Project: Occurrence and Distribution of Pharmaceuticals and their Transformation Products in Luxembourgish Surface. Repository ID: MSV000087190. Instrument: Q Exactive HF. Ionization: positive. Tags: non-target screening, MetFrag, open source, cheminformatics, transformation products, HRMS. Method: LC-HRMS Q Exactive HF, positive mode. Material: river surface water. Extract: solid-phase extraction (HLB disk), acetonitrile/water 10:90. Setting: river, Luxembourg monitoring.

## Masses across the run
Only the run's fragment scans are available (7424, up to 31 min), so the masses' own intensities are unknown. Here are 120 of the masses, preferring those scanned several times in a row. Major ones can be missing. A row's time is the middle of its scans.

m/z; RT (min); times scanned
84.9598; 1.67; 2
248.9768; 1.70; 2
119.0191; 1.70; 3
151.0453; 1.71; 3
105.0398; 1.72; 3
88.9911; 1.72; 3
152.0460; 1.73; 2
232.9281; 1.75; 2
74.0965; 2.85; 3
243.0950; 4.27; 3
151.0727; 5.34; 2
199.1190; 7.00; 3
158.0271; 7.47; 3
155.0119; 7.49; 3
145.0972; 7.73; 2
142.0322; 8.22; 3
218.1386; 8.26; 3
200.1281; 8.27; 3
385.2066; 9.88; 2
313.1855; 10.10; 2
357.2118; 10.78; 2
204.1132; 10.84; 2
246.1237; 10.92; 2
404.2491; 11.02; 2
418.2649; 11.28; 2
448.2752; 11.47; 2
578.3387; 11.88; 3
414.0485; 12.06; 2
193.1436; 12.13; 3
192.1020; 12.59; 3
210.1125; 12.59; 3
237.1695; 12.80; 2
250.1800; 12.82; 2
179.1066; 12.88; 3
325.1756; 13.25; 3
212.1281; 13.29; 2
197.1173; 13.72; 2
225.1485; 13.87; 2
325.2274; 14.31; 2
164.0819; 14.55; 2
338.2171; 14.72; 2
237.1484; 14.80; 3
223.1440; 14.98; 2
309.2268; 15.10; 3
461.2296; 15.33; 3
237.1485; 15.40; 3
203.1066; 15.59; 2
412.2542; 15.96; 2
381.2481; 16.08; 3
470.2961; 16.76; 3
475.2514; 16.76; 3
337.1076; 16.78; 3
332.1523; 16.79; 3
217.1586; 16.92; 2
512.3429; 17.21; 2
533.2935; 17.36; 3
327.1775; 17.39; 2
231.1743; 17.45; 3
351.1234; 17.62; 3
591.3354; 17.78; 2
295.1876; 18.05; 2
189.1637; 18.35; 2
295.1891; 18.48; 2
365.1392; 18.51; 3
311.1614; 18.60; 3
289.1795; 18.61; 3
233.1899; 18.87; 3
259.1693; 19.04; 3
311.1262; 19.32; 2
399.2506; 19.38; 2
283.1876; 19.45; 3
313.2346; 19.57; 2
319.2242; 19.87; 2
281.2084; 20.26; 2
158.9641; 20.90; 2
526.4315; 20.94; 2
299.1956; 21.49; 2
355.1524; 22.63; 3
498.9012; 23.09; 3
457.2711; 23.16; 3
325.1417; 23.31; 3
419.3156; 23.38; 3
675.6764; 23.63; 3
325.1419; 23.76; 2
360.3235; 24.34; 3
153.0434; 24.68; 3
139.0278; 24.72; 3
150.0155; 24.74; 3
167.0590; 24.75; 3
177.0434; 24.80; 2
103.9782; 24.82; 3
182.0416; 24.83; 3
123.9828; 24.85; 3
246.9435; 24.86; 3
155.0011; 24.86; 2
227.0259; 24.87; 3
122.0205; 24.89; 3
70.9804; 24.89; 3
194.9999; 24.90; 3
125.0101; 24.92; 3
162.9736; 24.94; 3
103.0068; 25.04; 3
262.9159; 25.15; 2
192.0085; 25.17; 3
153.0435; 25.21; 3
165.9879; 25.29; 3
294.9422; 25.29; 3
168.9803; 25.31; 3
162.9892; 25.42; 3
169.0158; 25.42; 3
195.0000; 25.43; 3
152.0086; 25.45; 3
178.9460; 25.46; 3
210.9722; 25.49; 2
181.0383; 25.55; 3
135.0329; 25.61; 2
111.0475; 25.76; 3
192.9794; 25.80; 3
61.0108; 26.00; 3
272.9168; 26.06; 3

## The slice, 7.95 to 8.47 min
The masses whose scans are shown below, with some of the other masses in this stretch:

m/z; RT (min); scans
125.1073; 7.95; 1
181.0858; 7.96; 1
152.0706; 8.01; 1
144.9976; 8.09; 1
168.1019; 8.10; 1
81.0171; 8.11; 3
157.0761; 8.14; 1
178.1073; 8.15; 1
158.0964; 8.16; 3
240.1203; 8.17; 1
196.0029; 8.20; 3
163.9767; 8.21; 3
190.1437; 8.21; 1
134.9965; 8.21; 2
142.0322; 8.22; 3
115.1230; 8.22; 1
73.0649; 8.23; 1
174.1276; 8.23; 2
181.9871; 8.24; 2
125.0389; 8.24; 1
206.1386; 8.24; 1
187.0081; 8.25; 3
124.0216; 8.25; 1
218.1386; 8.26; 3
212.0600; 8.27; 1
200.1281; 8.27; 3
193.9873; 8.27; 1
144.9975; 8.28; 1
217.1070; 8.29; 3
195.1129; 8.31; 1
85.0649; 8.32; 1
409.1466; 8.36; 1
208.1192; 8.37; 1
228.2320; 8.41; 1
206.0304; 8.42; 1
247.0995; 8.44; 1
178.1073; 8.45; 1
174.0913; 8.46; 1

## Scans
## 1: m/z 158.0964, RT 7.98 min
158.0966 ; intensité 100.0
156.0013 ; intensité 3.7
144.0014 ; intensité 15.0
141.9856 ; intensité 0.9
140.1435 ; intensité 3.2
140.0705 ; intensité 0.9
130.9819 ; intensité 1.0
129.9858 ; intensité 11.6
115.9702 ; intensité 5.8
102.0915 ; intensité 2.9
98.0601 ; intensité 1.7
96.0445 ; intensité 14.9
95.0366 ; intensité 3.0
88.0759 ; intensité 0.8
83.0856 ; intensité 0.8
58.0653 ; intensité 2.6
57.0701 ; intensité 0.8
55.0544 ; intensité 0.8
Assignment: Best ion formula, uncertain: C11H12N+. This spectrum alone may not be enough to confirm it.

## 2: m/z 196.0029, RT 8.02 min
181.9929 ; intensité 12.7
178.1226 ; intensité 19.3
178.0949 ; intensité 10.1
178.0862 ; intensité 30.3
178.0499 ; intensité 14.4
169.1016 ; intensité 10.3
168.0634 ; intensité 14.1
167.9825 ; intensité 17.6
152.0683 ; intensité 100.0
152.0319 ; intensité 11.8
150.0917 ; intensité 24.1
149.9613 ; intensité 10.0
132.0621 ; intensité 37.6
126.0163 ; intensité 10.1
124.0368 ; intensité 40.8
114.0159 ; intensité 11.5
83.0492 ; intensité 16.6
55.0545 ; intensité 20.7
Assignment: Likely iron adduct ion: FeC4H12O5+. A better scan would help confirm this. Estimated probability 0.95.

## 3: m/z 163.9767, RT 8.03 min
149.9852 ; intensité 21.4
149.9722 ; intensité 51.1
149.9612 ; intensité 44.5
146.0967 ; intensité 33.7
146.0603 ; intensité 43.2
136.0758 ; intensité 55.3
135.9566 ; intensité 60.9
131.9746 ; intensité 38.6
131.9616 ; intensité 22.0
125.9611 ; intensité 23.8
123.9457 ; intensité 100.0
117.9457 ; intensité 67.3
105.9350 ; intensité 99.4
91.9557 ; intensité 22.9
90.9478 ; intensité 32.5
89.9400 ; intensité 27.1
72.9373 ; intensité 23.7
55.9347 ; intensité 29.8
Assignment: Likely inorganic or metal-containing ion. Estimated probability 0.80.

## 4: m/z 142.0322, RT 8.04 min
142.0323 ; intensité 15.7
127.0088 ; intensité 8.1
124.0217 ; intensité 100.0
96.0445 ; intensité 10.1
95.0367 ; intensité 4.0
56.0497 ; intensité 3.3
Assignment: Ion formula C6H8NOS+; adduct and structure open. Estimated probability 1.00.
Peaks:
142.0323: precursor
124.0217: C6H6NS+ loss of H2O
96.0445: C5H6NO+ loss of CH2S

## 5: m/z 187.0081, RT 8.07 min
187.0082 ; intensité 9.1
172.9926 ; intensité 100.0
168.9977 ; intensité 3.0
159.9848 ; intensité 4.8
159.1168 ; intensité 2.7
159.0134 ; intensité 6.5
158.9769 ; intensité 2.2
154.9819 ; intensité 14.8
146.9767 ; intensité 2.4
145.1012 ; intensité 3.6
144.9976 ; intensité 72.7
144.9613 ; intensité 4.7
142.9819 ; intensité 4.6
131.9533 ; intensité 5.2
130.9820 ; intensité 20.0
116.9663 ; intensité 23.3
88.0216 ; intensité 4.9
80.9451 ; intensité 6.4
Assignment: Mass differences fit CH4O to 154.9819, C2H2O to 144.9976. No confident formula. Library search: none.

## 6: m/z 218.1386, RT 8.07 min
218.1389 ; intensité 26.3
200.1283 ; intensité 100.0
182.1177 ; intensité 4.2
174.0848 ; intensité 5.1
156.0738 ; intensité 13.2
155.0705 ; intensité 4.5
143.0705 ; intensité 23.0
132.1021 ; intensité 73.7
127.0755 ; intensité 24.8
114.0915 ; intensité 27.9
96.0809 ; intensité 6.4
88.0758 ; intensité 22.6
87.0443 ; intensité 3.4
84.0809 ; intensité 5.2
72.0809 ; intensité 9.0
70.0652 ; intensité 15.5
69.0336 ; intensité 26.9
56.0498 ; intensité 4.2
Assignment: Ion formula C10H20NO4+; adduct and structure open. Estimated probability 1.00.
Peaks:
218.1389: precursor
200.1283: C10H18NO3+ loss of H2O
182.1177: C10H16NO2+ loss of 2 H2O
155.0705: C8H11O3+
143.0705: C7H11O3+ loss of C3H9NO
132.1021: C6H14NO2+ loss of C4H6O2
127.0755: C7H11O2+ loss of C3H9NO2
114.0915: C6H12NO+ loss of C4H8O3
96.0809: C6H10N+ loss of C4H10O4
88.0758: C4H10NO+ loss of C6H10O3
84.0809: C5H10N+ loss of C5H10O4
72.0809: C4H10N+ loss of C6H10O4
70.0652: C4H8N+ loss of C6H12O4
69.0336: C4H5O+ loss of C6H15NO3
56.0498: C3H6N+ loss of C7H14O4

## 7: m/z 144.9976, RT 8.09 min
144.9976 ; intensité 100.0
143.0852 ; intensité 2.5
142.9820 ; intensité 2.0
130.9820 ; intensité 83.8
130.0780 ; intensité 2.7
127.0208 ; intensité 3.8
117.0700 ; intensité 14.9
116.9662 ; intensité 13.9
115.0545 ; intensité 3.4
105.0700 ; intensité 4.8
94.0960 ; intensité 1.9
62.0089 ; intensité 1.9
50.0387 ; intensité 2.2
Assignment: Likely inorganic or metal-containing ion. Estimated probability 0.80.

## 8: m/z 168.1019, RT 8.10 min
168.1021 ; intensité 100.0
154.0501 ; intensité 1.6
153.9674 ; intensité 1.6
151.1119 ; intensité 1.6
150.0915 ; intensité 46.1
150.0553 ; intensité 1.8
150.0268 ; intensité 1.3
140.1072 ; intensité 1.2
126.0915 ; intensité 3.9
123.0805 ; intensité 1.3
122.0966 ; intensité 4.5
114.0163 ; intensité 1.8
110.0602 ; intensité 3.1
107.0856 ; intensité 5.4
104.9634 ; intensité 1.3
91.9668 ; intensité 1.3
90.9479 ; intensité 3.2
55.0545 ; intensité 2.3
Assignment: C9H14NO2+; most likely C9H13NO2 as [M+H]+. No structure assigned. Estimated probability 0.72.
Peaks:
168.1021: precursor
150.0915: C9H12NO+ loss of H2O
126.0915: C7H12NO+ loss of C2H2O
122.0966: C8H12N+ loss of CH2O2
110.0602: C6H8NO+ loss of C3H6O
107.0856: C8H11+ loss of CH3NO2
55.0545: C4H7+ loss of C5H7NO2

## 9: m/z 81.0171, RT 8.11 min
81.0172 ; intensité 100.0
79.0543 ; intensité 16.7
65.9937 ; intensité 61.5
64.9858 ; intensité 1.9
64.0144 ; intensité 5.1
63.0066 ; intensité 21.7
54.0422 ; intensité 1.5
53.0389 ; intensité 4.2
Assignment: Mass differences fit H2O to 63.0066. No confident formula. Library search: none.

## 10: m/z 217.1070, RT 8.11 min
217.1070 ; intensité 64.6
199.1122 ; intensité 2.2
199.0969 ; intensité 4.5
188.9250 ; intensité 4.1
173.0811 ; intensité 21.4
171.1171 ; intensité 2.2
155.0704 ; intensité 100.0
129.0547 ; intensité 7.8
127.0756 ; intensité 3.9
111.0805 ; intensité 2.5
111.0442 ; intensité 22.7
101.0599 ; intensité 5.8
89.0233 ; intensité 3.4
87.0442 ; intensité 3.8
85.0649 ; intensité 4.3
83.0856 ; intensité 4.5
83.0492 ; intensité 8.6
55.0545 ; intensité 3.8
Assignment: C10H17O5+; most likely C10H16O5 as [M+H]+. No structure assigned. Estimated probability 0.87.
Peaks:
217.1070: precursor
199.0969: C10H15O4+ loss of H2O
173.0811: C8H13O4+ loss of C2H4O
155.0704: C8H11O3+ loss of C2H6O2
129.0547: C6H9O3+ loss of C4H8O2
111.0442: C6H7O2+ loss of C4H10O3
101.0599: C5H9O2+ loss of C5H8O3
85.0649: C5H9O+ loss of C5H8O4
83.0856: C6H11+ loss of C4H6O5
83.0492: C5H7O+ loss of C5H10O4

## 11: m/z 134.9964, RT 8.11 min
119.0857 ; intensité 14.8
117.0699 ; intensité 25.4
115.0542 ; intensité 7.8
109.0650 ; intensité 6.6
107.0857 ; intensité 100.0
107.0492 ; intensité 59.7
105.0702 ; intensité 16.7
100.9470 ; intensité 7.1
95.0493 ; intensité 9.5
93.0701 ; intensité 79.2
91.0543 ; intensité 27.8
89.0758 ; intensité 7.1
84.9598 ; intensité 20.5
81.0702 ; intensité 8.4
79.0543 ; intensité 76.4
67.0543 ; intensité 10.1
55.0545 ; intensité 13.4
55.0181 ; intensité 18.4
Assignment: By mass alone: 55.0181 C3H3O+. No confident formula. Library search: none.

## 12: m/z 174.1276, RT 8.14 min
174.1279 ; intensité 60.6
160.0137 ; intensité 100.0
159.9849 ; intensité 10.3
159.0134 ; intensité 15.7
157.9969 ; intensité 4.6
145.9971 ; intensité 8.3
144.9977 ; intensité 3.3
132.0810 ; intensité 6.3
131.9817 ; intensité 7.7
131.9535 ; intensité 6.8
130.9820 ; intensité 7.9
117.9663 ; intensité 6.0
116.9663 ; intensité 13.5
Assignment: Best ion formula, uncertain: C12H16N+. This spectrum alone may not be enough to confirm it. Some main peaks are unassigned, so the spectrum may be mixed.

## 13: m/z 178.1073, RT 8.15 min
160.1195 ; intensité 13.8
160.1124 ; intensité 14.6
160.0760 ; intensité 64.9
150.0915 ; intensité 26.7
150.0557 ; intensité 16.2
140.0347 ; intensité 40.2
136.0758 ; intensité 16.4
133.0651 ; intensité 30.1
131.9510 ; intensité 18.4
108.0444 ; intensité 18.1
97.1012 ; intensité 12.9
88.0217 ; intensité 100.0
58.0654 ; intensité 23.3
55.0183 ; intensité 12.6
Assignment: By mass alone: 58.0654 C3H8N+. No confident formula. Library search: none.

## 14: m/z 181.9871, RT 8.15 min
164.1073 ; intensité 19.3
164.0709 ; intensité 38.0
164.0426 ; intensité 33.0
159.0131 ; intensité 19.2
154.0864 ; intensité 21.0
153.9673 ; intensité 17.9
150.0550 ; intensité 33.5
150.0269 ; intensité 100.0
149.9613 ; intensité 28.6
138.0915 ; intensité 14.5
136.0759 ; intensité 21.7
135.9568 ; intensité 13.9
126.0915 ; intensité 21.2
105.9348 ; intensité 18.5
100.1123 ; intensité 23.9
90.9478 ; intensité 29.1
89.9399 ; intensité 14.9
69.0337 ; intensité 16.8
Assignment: Likely iron adduct ion: FeC3H10O5+. A better scan would help confirm this. Estimated probability 0.85.

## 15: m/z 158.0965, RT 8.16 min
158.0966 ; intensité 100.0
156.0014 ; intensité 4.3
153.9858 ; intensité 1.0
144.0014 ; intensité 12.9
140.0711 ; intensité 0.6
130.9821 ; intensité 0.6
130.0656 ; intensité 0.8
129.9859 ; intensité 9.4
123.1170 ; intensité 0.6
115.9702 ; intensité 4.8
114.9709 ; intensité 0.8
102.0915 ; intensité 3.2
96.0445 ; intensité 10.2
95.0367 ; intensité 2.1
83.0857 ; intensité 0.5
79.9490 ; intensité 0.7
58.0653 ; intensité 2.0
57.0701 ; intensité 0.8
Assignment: Best ion formula, uncertain: C11H12N+. This spectrum alone may not be enough to confirm it.

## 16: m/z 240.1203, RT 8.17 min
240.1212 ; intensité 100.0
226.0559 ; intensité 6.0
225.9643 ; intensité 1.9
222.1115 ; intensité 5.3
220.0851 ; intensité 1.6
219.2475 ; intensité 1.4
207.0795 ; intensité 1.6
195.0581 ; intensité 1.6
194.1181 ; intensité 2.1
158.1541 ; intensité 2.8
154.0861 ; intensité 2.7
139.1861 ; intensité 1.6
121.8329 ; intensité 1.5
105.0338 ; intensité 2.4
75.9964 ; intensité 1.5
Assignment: Best ion formula, uncertain: C10H19NNaO4+. A better scan would help confirm this.

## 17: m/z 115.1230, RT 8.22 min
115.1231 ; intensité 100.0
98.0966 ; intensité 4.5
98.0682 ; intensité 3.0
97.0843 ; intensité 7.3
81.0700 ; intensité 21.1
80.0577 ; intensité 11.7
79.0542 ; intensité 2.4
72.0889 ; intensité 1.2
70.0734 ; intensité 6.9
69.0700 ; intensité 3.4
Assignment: C6H15N2+; most likely C6H14N2 as [M+H]+. No structure assigned.

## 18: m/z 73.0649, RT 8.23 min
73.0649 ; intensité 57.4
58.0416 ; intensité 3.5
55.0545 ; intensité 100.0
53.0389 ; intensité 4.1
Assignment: C4H9O+; most likely C4H8O as [M+H]+. No structure assigned. Estimated probability 0.95.
Candidates for C4H8O [M+H]+, with the chance of each:
Butanone, CCC(C)=O: 0.47
2-methylpropanal, CC(C)C=O: 0.11
not listed: 0.42
Peaks:
73.0649: precursor
55.0545: C4H7+ loss of H2O

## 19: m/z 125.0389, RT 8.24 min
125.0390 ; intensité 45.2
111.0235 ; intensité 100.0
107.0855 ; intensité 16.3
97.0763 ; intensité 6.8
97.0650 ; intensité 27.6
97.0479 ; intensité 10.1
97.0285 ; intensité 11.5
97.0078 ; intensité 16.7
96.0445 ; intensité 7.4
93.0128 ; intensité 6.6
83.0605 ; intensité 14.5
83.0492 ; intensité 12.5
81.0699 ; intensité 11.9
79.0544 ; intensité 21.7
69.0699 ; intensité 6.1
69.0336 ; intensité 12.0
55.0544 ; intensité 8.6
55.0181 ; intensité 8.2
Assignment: Mass differences fit C2H4 to 97.0078. No confident formula. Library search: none.

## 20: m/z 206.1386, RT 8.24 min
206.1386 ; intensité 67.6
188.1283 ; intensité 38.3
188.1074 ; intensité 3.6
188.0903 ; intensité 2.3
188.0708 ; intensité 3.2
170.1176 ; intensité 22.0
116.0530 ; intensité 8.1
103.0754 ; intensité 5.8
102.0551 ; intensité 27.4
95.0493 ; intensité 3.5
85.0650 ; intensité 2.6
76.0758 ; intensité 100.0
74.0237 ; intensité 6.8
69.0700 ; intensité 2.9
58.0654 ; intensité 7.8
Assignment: Neutral formula C9H19NO4 ([M+H]+); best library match Dexpanthenol, SMILES CC(C)(CO)C(O)C(=O)NCCCO. Regioisomers cannot be ruled out by MS2.
Peaks:
206.1386: precursor
188.1283: C9H18NO3+ loss of H2O
170.1176: C9H16NO2+ loss of 2 H2O
103.0754: C5H11O2+ (*C(O)C(C)(C)CO)
102.0551: C4H8NO2+ (*C(=O)NCCCO)
95.0493: C6H7O+
85.0650: C5H9O+ loss of C4H11NO3
76.0758: C3H10NO+ loss of C6H10O3
74.0237: C2H4NO2+ loss of C7H16O2
69.0700: C5H9+ loss of C4H11NO4
58.0654: C3H8N+ loss of C6H12O4

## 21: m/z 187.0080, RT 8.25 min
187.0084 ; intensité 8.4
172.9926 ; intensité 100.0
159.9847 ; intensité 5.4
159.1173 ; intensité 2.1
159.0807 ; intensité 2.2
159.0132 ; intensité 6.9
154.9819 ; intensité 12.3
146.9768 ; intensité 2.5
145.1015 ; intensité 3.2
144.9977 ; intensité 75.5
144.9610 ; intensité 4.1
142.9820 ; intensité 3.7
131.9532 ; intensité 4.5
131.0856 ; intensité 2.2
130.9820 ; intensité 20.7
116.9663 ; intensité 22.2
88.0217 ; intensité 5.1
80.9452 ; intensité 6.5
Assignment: Mass differences fit CH4O to 154.9819, C2H2O to 144.9977. No confident formula. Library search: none.

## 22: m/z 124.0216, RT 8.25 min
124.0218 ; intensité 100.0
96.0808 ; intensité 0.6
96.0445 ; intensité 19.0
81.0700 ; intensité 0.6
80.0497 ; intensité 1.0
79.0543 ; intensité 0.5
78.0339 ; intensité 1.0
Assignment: Ion formula C6H6NS+; adduct and structure open. This ion alone may not settle the call.

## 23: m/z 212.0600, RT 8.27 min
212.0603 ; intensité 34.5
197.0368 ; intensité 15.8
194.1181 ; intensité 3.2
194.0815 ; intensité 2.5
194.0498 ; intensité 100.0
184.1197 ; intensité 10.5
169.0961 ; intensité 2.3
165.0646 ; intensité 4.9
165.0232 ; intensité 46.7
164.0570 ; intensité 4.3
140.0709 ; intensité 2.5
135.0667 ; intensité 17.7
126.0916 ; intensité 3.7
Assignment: C7H10N5OS+; most likely C7H9N5OS as [M+H]+. No structure assigned. Estimated probability 0.89. Class: Imidazopyrimidines.
Candidates for C7H9N5OS [M+H]+, with the chance of each:
Cn1cnc2c([S+](C)[O-])nc(N)nc21 (in silico): 0.12
not listed: 0.88
Peaks:
212.0603: precursor
197.0368: C6H7N5OS+•
194.0498: C7H8N5S+ loss of H2O
165.0232: C6H5N4S+ loss of CH5NO
164.0570: C6H6N5O+ loss of CH4S
135.0667: C6H7N4+ loss of CH3NOS

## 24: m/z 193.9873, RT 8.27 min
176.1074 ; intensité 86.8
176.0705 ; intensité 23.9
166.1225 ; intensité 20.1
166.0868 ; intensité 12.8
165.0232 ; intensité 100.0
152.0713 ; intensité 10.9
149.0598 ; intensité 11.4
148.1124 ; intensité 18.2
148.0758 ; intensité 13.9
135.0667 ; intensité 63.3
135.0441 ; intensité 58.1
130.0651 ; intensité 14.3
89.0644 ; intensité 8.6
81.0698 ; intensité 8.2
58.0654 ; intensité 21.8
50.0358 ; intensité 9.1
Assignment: No confident formula. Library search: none.

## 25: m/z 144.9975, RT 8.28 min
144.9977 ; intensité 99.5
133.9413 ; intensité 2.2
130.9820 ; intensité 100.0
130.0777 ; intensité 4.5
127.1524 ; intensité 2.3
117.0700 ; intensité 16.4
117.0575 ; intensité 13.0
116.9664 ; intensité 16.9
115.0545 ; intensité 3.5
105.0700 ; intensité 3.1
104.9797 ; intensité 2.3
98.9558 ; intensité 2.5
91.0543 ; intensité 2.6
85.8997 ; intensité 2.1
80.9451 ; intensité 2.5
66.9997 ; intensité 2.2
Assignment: Likely inorganic or metal-containing ion. Estimated probability 0.80.

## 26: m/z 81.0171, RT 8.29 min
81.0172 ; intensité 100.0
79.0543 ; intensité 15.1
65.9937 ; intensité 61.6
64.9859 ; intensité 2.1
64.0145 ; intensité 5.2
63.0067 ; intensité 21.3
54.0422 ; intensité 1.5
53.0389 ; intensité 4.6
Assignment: Mass differences fit H2O to 63.0067. No confident formula. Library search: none.

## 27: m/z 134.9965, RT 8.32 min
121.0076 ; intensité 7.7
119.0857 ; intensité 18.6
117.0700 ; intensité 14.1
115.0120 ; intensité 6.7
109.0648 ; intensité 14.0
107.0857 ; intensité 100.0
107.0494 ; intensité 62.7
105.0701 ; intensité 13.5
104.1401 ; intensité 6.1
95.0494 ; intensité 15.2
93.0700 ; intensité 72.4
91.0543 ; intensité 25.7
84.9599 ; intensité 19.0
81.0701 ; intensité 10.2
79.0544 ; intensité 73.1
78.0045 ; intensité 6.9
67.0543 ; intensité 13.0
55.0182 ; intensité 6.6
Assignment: By mass alone: 55.0182 C3H3O+. No confident formula. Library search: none.

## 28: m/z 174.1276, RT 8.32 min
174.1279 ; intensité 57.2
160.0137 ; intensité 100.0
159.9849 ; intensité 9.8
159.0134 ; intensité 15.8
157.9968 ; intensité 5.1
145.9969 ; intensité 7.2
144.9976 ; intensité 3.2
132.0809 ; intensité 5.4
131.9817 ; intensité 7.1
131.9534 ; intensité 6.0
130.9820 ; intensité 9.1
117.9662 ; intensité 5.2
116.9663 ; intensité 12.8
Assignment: Best ion formula, uncertain: C12H16N+. This ion alone may not settle the call. Some main peaks are unassigned, so the spectrum may be mixed.

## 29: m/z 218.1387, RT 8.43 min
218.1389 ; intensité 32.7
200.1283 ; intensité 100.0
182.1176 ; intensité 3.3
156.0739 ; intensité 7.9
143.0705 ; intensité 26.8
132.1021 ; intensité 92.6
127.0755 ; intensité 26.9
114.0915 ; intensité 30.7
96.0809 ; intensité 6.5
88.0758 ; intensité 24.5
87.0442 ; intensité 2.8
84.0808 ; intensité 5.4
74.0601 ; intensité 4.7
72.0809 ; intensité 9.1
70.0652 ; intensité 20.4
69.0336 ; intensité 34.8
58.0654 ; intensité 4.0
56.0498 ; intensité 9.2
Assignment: Ion formula C10H20NO4+; adduct and structure open. Estimated probability 1.00.
Peaks:
218.1389: precursor
200.1283: C10H18NO3+ loss of H2O
143.0705: C7H11O3+ loss of C3H9NO
132.1021: C6H14NO2+ loss of C4H6O2
127.0755: C7H11O2+ loss of C3H9NO2
114.0915: C6H12NO+ loss of C4H8O3
96.0809: C6H10N+ loss of C4H10O4
88.0758: C4H10NO+ loss of C6H10O3
84.0808: C5H10N+ loss of C5H10O4
74.0601: C3H8NO+ loss of C7H12O3
72.0809: C4H10N+ loss of C6H10O4
70.0652: C4H8N+ loss of C6H12O4
69.0336: C4H5O+ loss of C6H15NO3
56.0498: C3H6N+ loss of C7H14O4

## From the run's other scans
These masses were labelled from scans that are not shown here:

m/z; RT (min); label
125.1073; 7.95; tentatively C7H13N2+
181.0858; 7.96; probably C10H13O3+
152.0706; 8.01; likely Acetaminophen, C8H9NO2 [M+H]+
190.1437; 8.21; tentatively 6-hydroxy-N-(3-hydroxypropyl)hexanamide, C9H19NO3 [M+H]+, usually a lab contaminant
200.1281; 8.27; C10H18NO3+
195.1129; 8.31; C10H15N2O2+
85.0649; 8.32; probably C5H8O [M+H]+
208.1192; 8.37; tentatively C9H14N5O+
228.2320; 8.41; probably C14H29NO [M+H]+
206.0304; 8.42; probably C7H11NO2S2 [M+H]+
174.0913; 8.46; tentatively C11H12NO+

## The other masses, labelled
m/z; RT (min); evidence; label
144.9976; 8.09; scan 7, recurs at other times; probably an inorganic or metal-containing ion (perhaps background, or a peak's tail)
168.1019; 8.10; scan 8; probably C9H13NO2 [M+H]+
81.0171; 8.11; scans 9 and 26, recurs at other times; unknown (perhaps background, or a peak's tail)
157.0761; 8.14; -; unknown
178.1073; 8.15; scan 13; unknown
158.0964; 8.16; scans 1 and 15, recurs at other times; tentatively C11H12N+ (perhaps background, or a peak's tail)
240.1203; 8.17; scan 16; tentatively C10H19NNaO4+
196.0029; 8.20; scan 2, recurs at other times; probably an iron adduct ion (perhaps background, or a peak's tail)
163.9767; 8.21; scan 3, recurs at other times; probably an inorganic or metal-containing ion (perhaps background, or a peak's tail)
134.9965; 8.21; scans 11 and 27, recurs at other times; unknown (perhaps background, or a peak's tail)
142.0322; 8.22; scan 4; C6H8NOS+
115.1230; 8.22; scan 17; probably C6H14N2 [M+H]+
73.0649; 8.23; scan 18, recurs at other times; probably C4H8O [M+H]+ (perhaps background, or a peak's tail)
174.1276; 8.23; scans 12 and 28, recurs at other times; tentatively C12H16N+ (the spectrum may be mixed) (perhaps background, or a peak's tail)
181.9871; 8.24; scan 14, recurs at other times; probably an iron adduct ion (perhaps background, or a peak's tail)
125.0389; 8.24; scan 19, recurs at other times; unknown (perhaps background, or a peak's tail)
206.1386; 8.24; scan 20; putatively Dexpanthenol, C9H19NO4 [M+H]+
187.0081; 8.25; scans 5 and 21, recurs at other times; unknown (perhaps background, or a peak's tail)
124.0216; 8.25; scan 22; probably C6H6NS+
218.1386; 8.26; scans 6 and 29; C10H20NO4+
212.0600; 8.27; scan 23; probably C7H9N5OS [M+H]+
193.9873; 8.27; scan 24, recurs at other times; unknown (perhaps background, or a peak's tail)
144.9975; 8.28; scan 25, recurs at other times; probably an inorganic or metal-containing ion (perhaps background, or a peak's tail)
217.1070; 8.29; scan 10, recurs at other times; probably C10H16O5 [M+H]+ (perhaps background, or a peak's tail)
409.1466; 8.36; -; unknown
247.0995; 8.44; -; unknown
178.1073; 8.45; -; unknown